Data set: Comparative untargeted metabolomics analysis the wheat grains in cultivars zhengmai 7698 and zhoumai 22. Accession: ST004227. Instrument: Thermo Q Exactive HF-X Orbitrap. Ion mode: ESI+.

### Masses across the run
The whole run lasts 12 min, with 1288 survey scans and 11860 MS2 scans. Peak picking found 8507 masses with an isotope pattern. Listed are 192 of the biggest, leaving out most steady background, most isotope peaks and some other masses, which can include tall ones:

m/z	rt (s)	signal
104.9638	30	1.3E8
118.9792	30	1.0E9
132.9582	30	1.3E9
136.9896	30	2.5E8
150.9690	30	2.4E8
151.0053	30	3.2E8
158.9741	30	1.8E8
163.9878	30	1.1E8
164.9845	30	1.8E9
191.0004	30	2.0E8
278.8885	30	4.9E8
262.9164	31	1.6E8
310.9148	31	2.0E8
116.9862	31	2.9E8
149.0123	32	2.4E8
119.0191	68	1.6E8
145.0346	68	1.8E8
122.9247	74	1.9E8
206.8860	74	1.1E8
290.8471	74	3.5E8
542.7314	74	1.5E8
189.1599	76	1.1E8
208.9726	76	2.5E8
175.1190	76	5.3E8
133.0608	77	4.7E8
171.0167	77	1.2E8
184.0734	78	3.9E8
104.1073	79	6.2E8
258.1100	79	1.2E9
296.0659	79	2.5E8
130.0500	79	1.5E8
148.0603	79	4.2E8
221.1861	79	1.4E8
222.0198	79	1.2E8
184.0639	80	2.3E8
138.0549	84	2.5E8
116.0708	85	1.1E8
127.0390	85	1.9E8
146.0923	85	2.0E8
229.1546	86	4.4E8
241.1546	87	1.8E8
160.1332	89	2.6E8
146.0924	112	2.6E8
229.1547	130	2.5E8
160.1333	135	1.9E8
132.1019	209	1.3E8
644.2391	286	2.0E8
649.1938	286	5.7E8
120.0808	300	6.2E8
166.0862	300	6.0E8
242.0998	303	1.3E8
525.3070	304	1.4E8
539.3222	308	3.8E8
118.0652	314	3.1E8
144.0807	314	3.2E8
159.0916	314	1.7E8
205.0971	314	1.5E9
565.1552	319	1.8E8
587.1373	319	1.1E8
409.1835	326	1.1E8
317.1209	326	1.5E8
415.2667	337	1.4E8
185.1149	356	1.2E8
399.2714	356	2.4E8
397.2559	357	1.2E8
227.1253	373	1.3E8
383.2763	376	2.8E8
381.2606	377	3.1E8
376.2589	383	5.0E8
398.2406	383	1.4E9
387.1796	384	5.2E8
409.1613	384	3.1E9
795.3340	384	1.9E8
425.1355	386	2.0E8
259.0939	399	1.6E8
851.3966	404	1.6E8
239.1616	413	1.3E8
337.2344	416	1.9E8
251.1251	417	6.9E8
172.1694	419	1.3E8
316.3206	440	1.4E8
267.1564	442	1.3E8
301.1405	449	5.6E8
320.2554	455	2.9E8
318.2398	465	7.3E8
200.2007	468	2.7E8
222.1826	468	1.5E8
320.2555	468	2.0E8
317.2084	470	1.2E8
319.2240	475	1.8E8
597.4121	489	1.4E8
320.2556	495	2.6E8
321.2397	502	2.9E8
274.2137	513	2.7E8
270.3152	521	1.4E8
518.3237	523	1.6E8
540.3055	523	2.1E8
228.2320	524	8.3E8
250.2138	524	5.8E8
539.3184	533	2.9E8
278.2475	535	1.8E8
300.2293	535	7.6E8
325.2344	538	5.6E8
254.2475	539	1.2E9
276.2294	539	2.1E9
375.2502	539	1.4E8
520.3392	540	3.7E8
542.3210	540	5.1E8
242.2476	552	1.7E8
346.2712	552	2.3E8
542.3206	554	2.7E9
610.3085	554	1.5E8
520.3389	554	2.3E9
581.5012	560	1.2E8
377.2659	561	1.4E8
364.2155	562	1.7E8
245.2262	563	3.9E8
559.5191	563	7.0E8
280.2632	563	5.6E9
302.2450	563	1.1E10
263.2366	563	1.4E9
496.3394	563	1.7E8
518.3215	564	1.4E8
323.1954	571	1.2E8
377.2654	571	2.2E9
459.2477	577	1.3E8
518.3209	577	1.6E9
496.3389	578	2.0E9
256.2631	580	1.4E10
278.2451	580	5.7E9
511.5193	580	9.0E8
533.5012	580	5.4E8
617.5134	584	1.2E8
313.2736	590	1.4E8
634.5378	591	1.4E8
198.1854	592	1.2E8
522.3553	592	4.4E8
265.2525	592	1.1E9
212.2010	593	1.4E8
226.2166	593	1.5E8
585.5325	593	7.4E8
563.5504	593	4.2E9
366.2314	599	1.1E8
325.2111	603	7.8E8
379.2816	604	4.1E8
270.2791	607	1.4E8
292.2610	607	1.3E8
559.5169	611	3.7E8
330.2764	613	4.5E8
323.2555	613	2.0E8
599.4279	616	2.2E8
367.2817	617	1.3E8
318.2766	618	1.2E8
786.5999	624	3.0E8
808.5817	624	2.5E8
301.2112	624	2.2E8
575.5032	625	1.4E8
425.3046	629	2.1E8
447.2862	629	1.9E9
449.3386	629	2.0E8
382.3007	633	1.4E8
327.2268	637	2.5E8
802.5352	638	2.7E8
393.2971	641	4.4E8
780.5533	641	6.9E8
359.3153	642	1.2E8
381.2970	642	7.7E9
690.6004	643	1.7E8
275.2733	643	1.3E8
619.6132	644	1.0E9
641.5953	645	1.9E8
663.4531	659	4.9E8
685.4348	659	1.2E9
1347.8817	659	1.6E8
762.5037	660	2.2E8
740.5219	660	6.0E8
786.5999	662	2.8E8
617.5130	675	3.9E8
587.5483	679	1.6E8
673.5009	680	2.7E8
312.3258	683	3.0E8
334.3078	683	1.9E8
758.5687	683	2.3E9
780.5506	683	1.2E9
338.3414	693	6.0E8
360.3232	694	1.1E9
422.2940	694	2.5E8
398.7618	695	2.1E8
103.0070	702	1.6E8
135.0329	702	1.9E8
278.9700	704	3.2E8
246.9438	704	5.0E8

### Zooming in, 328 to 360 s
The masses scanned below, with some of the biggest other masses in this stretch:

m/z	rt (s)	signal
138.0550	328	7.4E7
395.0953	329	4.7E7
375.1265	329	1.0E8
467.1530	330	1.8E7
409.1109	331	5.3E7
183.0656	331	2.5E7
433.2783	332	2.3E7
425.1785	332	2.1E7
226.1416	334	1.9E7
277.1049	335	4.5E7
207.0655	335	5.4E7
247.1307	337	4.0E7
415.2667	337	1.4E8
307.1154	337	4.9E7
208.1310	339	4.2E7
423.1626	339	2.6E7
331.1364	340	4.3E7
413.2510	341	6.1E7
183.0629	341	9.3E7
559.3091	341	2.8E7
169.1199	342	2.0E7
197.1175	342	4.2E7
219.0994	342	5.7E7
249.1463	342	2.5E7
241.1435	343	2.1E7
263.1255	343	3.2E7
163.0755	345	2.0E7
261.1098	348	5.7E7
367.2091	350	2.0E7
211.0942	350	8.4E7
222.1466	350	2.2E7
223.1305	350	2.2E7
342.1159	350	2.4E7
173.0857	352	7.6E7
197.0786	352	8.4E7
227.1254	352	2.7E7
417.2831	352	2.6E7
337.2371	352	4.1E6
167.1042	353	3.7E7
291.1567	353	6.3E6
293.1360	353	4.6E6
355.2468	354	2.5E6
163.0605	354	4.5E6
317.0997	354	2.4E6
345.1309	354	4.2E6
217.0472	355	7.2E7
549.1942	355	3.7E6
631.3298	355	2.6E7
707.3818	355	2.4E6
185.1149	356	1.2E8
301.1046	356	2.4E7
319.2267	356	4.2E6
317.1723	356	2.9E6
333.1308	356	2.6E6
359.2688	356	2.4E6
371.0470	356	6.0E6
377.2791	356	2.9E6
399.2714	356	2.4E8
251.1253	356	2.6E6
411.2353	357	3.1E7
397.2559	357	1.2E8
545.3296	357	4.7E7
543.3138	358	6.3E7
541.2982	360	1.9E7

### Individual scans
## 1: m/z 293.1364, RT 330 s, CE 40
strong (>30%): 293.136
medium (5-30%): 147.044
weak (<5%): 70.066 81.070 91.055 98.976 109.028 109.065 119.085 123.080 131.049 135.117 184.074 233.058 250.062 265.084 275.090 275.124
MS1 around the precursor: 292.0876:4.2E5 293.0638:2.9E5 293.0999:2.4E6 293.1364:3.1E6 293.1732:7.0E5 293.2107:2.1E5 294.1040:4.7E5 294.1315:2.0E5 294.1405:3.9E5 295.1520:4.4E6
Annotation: Low-mass fragments fit 135.117 C10H15+, 119.085 C9H11+, 91.055 C7H7+, 81.070 C6H9+, 70.066 C4H8N+. Possible markers: 91.055 (benzyl or tropylium). Formula: undetermined. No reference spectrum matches. The spectrum may be mixed.

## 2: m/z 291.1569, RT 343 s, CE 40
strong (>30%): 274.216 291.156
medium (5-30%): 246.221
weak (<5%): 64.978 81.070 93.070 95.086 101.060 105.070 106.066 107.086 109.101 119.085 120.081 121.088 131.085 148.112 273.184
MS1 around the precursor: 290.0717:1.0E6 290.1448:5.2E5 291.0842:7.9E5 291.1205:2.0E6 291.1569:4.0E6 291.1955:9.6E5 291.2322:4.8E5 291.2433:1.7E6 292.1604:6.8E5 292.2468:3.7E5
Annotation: Ion formula probably C15H24NaO4+. A better scan would help confirm this. The spectrum may be mixed.

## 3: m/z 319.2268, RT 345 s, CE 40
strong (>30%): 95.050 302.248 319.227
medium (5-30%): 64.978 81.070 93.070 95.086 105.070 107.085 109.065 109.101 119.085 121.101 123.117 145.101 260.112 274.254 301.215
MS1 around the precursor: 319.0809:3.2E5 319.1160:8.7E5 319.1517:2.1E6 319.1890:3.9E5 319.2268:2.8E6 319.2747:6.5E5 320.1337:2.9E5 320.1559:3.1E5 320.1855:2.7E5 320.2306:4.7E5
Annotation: Composition C20H31O3+; not identified further. The spectrum may be mixed.
Peak formulas, by exact mass: 81.070 = C6H9+; 93.070 = C7H9+; 95.050 = C6H7O+; 95.086 = C7H11+; 105.070 = C8H9+; 107.085 = C8H11+; 109.065 = C7H9O+; 109.101 = C8H13+; 119.085 = C9H11+; 121.101 = C9H13+; 123.117 = C9H15+; 145.101 = C11H13+; 319.227 = precursor

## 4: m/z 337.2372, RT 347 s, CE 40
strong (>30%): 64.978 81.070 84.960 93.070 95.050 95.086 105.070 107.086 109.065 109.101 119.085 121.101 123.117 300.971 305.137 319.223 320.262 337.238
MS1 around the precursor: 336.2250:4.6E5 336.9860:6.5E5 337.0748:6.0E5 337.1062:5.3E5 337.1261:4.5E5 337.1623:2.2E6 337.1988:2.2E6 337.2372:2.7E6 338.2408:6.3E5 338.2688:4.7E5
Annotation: Composition C20H33O4+; not identified further.
Peak formulas, by exact mass: 81.070 = C6H9+; 93.070 = C7H9+; 95.050 = C6H7O+; 95.086 = C7H11+; 105.070 = C8H9+; 107.086 = C8H11+; 109.065 = C7H9O+; 109.101 = C8H13+; 119.085 = C9H11+; 121.101 = C9H13+; 123.117 = C9H15+; 337.238 = precursor

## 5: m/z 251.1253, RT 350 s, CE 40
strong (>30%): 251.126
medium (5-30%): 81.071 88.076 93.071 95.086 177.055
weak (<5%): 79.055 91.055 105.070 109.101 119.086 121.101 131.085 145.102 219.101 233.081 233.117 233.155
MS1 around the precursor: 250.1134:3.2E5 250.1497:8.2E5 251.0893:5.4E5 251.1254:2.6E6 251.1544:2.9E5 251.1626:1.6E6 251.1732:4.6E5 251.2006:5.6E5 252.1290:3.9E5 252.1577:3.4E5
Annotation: Ion formula probably C12H20NaO4+. The spectrum may be mixed.
Peak formulas, by exact mass: 79.055 = C6H7+; 81.071 = C6H9+; 91.055 = C7H7+; 93.071 = C7H9+; 95.086 = C7H11+; 105.070 = C8H9+; 109.101 = C8H13+; 119.086 = C9H11+; 121.101 = C9H13+; 131.085 = C10H11+; 145.102 = C11H13+; 251.126 = precursor

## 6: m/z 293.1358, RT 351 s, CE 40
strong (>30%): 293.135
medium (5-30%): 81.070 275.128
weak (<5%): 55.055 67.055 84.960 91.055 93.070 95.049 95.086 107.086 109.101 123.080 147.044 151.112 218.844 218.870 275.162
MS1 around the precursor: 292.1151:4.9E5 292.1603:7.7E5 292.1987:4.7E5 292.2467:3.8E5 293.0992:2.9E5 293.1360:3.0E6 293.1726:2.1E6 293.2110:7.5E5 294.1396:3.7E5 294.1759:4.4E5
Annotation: Ion C14H22NaO5+, likely [M+Na]+ of C14H22O5; structure open.
Peak formulas, by exact mass: 55.055 = C4H7+; 67.055 = C5H7+; 81.070 = C6H9+; 91.055 = C7H7+; 93.070 = C7H9+; 95.049 = C6H7O+; 95.086 = C7H11+; 107.086 = C8H11+; 109.101 = C8H13+; 123.080 = C8H11O+; 147.044 = C9H7O2+; 151.112 = C10H15O+; 293.135 = precursor

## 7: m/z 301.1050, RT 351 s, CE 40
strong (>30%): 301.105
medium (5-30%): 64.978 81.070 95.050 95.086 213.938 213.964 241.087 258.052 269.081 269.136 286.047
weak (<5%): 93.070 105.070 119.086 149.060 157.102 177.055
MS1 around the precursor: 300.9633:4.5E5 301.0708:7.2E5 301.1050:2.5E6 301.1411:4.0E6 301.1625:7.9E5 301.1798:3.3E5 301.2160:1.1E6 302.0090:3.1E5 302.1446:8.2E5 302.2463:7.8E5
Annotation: Ion formula probably C15H18NaO5+. A better scan would help confirm this. The spectrum may be mixed.
Peak formulas, by exact mass: 81.070 = C6H9+; 93.070 = C7H9+; 95.050 = C6H7O+; 95.086 = C7H11+; 105.070 = C8H9+; 119.086 = C9H11+; 149.060 = C9H9O2+; 157.102 = C12H13+; 177.055 = C10H9O3+; 241.087 = C15H13O3+; 301.105 = precursor

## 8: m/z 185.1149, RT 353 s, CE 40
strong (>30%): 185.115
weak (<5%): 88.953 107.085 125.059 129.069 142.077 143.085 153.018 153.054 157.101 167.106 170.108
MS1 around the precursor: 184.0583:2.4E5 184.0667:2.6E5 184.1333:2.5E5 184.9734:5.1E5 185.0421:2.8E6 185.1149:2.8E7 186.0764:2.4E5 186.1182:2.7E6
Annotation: Mass differences fit H2O to 167.106. Formula: undetermined. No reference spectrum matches.

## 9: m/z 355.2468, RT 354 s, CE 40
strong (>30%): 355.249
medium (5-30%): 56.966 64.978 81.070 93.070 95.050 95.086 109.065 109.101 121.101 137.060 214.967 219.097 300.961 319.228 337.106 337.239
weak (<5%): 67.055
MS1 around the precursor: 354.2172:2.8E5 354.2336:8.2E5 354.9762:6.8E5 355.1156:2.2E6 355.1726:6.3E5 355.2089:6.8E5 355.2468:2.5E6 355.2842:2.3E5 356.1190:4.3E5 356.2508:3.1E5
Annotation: Ion formula probably C20H35O5+. The spectrum may be mixed.
Peak formulas, by exact mass: 67.055 = C5H7+; 81.070 = C6H9+; 93.070 = C7H9+; 95.050 = C6H7O+; 95.086 = C7H11+; 109.065 = C7H9O+; 109.101 = C8H13+; 121.101 = C9H13+; 137.060 = C8H9O2+; 319.228 = C20H31O3+ loss of 2 H2O; 337.239 = C20H33O4+ loss of H2O; 355.249 = precursor

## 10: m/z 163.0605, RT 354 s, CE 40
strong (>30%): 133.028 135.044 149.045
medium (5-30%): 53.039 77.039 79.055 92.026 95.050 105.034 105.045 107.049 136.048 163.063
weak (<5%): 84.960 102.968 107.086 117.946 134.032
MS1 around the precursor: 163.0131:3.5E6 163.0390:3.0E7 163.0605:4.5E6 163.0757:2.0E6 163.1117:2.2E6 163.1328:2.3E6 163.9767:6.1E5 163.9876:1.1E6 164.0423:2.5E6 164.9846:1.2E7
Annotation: Composition C6H11O5+; not identified further. May be an in-source fragment. The spectrum may be mixed.

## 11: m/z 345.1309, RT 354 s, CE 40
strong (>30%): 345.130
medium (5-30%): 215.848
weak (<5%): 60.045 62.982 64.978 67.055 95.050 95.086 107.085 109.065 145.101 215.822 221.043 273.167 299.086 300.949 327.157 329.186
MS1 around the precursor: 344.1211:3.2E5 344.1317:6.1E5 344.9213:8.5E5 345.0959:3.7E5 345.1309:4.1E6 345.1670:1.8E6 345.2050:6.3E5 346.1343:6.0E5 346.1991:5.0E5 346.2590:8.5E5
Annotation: Low-mass fragments fit 109.065 C7H9O+, 107.085 C8H11+, 95.086 C7H11+, 95.050 C6H7O+, 67.055 C5H7+, 60.045 C2H6NO+. Formula: undetermined. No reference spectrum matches.

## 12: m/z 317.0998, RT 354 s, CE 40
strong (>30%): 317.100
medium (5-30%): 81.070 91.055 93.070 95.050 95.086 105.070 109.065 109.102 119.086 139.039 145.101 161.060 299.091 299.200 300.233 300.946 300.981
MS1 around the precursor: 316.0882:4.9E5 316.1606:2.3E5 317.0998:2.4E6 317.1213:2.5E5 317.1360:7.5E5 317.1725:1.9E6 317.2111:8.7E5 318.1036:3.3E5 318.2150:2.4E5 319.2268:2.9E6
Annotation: Ion formula probably C15H18NaO6+. The spectrum may be mixed.
Peak formulas, by exact mass: 81.070 = C6H9+; 91.055 = C7H7+; 93.070 = C7H9+; 95.050 = C6H7O+; 95.086 = C7H11+; 105.070 = C8H9+; 109.065 = C7H9O+; 109.102 = C8H13+; 119.086 = C9H11+; 139.039 = C7H7O3+; 145.101 = C11H13+; 161.060 = C10H9O2+; 317.100 = precursor

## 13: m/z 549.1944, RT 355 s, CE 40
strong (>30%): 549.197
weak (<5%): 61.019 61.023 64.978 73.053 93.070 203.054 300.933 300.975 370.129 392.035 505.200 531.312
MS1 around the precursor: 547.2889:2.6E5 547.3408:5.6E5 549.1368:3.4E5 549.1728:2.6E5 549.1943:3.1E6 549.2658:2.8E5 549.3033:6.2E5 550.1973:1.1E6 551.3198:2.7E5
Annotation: Ion formula probably C25H34NaO12+. A better scan would help confirm this.

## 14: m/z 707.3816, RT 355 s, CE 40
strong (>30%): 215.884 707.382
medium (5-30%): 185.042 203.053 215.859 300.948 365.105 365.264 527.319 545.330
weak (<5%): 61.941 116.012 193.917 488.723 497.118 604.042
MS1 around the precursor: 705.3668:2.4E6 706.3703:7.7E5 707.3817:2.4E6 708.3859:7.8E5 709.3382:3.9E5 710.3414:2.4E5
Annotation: Mass differences fit C6H10O5 to 545.330, C6H12O6 to 527.319. Formula: undetermined. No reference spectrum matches.

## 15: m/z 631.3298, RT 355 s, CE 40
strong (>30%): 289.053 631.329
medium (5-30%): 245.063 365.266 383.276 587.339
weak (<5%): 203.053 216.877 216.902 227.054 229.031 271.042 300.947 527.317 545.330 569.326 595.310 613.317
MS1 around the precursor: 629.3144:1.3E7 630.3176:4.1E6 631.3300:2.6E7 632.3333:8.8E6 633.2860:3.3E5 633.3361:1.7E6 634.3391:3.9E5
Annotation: Ion C29H52NaO13+, likely [M+Na]+ of C29H52O13; structure open.
Peak formulas, by exact mass: 203.053 = C6H12NaO6+; 227.054 = C8H12NaO6+; 245.063 = C8H14NaO7+; 289.053 = C9H14NaO9+; 365.266 = C20H38NaO4+; 383.276 = C20H40NaO5+; 545.330 = C26H50NaO10+ loss of C3H2O3; 631.329 = precursor

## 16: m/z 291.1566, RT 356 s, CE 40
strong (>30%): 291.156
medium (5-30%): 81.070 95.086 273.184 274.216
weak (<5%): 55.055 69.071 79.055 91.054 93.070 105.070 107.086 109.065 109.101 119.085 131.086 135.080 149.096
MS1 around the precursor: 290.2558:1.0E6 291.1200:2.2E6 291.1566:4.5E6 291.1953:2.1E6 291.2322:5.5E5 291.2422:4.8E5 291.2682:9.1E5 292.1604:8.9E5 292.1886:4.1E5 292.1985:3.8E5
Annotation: Ion formula probably C15H24NaO4+. The spectrum may be mixed.
Peak formulas, by exact mass: 55.055 = C4H7+; 69.071 = C5H9+; 79.055 = C6H7+; 81.070 = C6H9+; 91.054 = C7H7+; 93.070 = C7H9+; 95.086 = C7H11+; 105.070 = C8H9+; 107.086 = C8H11+; 109.065 = C7H9O+; 109.101 = C8H13+; 119.085 = C9H11+; 131.086 = C10H11+; 135.080 = C9H11O+; 149.096 = C10H13O+; 291.156 = precursor

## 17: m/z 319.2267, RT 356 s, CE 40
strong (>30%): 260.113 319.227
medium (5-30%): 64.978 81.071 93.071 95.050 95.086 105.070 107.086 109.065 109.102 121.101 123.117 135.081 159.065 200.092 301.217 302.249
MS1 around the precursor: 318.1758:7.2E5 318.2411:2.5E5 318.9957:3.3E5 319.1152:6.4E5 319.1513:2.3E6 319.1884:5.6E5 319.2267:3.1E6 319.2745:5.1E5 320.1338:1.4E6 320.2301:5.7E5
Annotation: Composition C20H31O3+; not identified further. The spectrum may be mixed.
Peak formulas, by exact mass: 81.071 = C6H9+; 93.071 = C7H9+; 95.050 = C6H7O+; 95.086 = C7H11+; 105.070 = C8H9+; 107.086 = C8H11+; 109.065 = C7H9O+; 109.102 = C8H13+; 121.101 = C9H13+; 123.117 = C9H15+; 135.081 = C9H11O+; 301.217 = C20H29O2+ loss of H2O; 319.227 = precursor

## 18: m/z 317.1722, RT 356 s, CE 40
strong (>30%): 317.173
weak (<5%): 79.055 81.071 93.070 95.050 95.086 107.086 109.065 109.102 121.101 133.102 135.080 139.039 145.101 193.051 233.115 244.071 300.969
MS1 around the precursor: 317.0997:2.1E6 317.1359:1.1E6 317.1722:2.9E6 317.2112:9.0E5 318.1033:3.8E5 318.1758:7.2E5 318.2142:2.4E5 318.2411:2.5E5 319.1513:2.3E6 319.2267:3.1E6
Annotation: Ion formula probably C17H26NaO4+. The spectrum may be mixed.
Peak formulas, by exact mass: 79.055 = C6H7+; 81.071 = C6H9+; 93.070 = C7H9+; 95.050 = C6H7O+; 95.086 = C7H11+; 107.086 = C8H11+; 109.065 = C7H9O+; 109.102 = C8H13+; 121.101 = C9H13+; 133.102 = C10H13+; 135.080 = C9H11O+; 139.039 = C7H7O3+; 145.101 = C11H13+; 233.115 = C12H18NaO3+ loss of C5H8O; 317.173 = precursor

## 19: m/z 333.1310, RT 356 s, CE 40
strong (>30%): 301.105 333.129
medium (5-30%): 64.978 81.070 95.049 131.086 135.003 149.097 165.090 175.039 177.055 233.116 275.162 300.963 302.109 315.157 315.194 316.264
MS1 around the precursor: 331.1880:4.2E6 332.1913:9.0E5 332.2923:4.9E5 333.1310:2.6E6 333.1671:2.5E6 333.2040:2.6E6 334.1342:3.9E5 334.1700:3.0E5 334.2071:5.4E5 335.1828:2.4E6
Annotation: Ion formula probably C16H22NaO6+. The spectrum may be mixed.
Peak formulas, by exact mass: 81.070 = C6H9+; 95.049 = C6H7O+; 131.086 = C10H11+; 149.097 = C10H13O+; 175.039 = C10H7O3+; 177.055 = C10H9O3+; 233.116 = C12H18NaO3+; 301.105 = C15H18NaO5+ loss of CH4O; 333.129 = precursor

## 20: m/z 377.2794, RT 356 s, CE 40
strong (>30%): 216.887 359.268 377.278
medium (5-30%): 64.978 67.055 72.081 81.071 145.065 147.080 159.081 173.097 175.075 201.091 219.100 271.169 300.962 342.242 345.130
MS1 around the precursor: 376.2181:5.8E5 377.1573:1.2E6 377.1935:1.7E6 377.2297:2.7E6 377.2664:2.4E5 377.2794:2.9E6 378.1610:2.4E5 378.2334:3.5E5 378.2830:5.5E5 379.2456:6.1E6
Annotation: Composition C22H37N2O3+; not identified further. A better scan would help confirm this. The spectrum may be mixed.

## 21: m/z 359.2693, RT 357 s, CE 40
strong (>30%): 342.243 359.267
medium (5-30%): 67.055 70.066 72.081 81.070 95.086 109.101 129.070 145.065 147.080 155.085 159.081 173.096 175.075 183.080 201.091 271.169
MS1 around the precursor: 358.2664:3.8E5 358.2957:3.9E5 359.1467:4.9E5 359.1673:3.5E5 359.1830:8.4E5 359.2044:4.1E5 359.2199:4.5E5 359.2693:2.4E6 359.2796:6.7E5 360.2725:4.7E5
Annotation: Mass differences fit NH3 to 342.243. Tentative formulas, best first: C22H35N2O2+ 0.97. If right, neutral C22H34N2O2, [M+H]+. Under C22H35N2O2+: fragments: 342.243 C22H32NO2+, 271.169 C18H23O2+, 201.091 C13H13O2+, 175.075 C11H11O2+, 173.096 C12H13O+, 159.081 C11H11O+, 155.085 C12H11+, 147.080 C10H11O+, 145.065 C10H9O+, 129.070 C10H9+, 109.101 C8H13+, 95.086 C7H11+, 81.070 C6H9+, 72.081 C4H10N+, 70.066 C4H8N+, 67.055 C5H7+. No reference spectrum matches. The spectrum may be mixed.

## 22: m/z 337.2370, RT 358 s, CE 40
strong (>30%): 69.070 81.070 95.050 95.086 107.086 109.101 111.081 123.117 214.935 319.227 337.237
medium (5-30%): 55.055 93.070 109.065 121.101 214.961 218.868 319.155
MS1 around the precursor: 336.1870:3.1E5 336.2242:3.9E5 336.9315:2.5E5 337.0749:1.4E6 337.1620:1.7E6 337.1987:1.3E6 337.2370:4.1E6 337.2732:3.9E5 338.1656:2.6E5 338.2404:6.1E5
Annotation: Composition C20H33O4+; not identified further.
Peak formulas, by exact mass: 55.055 = C4H7+; 69.070 = C5H9+; 81.070 = C6H9+; 93.070 = C7H9+; 95.050 = C6H7O+; 95.086 = C7H11+; 107.086 = C8H11+; 109.065 = C7H9O+; 109.101 = C8H13+; 111.081 = C7H11O+; 121.101 = C9H13+; 123.117 = C9H15+; 319.227 = C20H31O3+ loss of H2O; 337.237 = precursor

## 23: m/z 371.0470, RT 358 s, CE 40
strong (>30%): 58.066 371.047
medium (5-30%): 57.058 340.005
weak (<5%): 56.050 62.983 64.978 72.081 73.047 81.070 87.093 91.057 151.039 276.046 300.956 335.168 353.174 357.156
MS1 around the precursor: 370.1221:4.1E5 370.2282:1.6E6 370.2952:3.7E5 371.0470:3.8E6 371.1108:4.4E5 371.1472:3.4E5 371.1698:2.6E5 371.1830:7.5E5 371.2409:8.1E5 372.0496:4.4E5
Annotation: Mass differences fit CH5N to 340.005. Low-mass fragments fit 72.081 C4H10N+, 58.066 C3H8N+. Tentative formulas, best first: C12H11N4O10+ 0.50. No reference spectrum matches.

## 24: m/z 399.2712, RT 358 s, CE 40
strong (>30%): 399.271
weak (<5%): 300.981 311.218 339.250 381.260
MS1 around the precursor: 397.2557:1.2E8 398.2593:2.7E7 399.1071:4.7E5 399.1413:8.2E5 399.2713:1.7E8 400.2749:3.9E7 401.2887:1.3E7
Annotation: Ion formula probably C20H40NaO6+. A better scan would help confirm this.

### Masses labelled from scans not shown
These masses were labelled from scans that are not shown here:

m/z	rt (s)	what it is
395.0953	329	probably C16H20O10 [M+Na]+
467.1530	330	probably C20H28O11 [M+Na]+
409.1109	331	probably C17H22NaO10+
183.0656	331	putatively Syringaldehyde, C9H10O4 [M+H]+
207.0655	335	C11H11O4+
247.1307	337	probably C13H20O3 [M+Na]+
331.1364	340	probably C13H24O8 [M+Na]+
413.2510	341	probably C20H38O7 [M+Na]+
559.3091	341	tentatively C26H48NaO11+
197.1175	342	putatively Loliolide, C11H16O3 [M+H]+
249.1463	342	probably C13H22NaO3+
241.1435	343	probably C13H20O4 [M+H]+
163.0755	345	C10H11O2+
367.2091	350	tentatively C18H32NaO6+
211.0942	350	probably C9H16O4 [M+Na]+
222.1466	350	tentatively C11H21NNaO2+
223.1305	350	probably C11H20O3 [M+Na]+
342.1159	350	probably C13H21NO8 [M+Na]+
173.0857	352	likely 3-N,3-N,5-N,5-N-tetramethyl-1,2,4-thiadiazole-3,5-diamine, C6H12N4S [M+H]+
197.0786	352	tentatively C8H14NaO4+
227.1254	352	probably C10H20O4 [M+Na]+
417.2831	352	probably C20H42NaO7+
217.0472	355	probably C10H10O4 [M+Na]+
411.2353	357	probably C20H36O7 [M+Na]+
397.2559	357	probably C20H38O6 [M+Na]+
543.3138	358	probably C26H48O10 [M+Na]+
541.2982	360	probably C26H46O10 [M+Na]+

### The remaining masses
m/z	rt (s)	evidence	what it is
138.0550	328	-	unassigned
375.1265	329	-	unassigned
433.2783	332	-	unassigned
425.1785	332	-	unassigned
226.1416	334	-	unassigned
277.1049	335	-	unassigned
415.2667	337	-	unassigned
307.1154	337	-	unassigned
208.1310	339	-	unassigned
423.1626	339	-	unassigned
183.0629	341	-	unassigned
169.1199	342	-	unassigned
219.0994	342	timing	probably [M+Na]+ of the molecule that gives 197.1175 (putatively Loliolide)
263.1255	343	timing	probably [M+Na]+ of the molecule that gives 241.1435 (C13H20O4)
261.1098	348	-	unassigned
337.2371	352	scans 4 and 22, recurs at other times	C20H33O4+ (perhaps background, or a peak's tail)
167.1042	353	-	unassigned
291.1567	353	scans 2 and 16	tentatively C15H24NaO4+ (the spectrum may be mixed)
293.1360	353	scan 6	probably C14H22O5 [M+Na]+
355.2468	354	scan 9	tentatively C20H35O5+ (the spectrum may be mixed)
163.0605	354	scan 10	probably C6H11O5+ (the spectrum may be mixed)
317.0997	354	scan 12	tentatively C15H18NaO6+ (the spectrum may be mixed)
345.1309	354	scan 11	unassigned
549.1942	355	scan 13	tentatively C25H34NaO12+
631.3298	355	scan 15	probably C29H52O13 [M+Na]+
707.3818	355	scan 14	unassigned
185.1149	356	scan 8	unassigned
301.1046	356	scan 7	tentatively C15H18NaO5+ (the spectrum may be mixed)
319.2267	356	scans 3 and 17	C20H31O3+ (the spectrum may be mixed)
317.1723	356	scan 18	tentatively C17H26NaO4+ (the spectrum may be mixed)
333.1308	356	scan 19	tentatively C16H22NaO6+ (the spectrum may be mixed)
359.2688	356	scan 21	unassigned
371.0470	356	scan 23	unassigned
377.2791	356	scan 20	probably C22H37N2O3+ (the spectrum may be mixed)
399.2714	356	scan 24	tentatively C20H40NaO6+
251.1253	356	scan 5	tentatively C12H20NaO4+ (the spectrum may be mixed)
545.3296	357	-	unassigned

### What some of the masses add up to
- At 342 s, 2 masses probably come from one molecule, putatively Loliolide (C11H16O3): 197.1175 [M+H]+ and 219.0994 [M+Na]+.
- At 343 s, 2 masses probably come from one molecule, C13H20O4: 241.1435 [M+H]+ and 263.1255 [M+Na]+.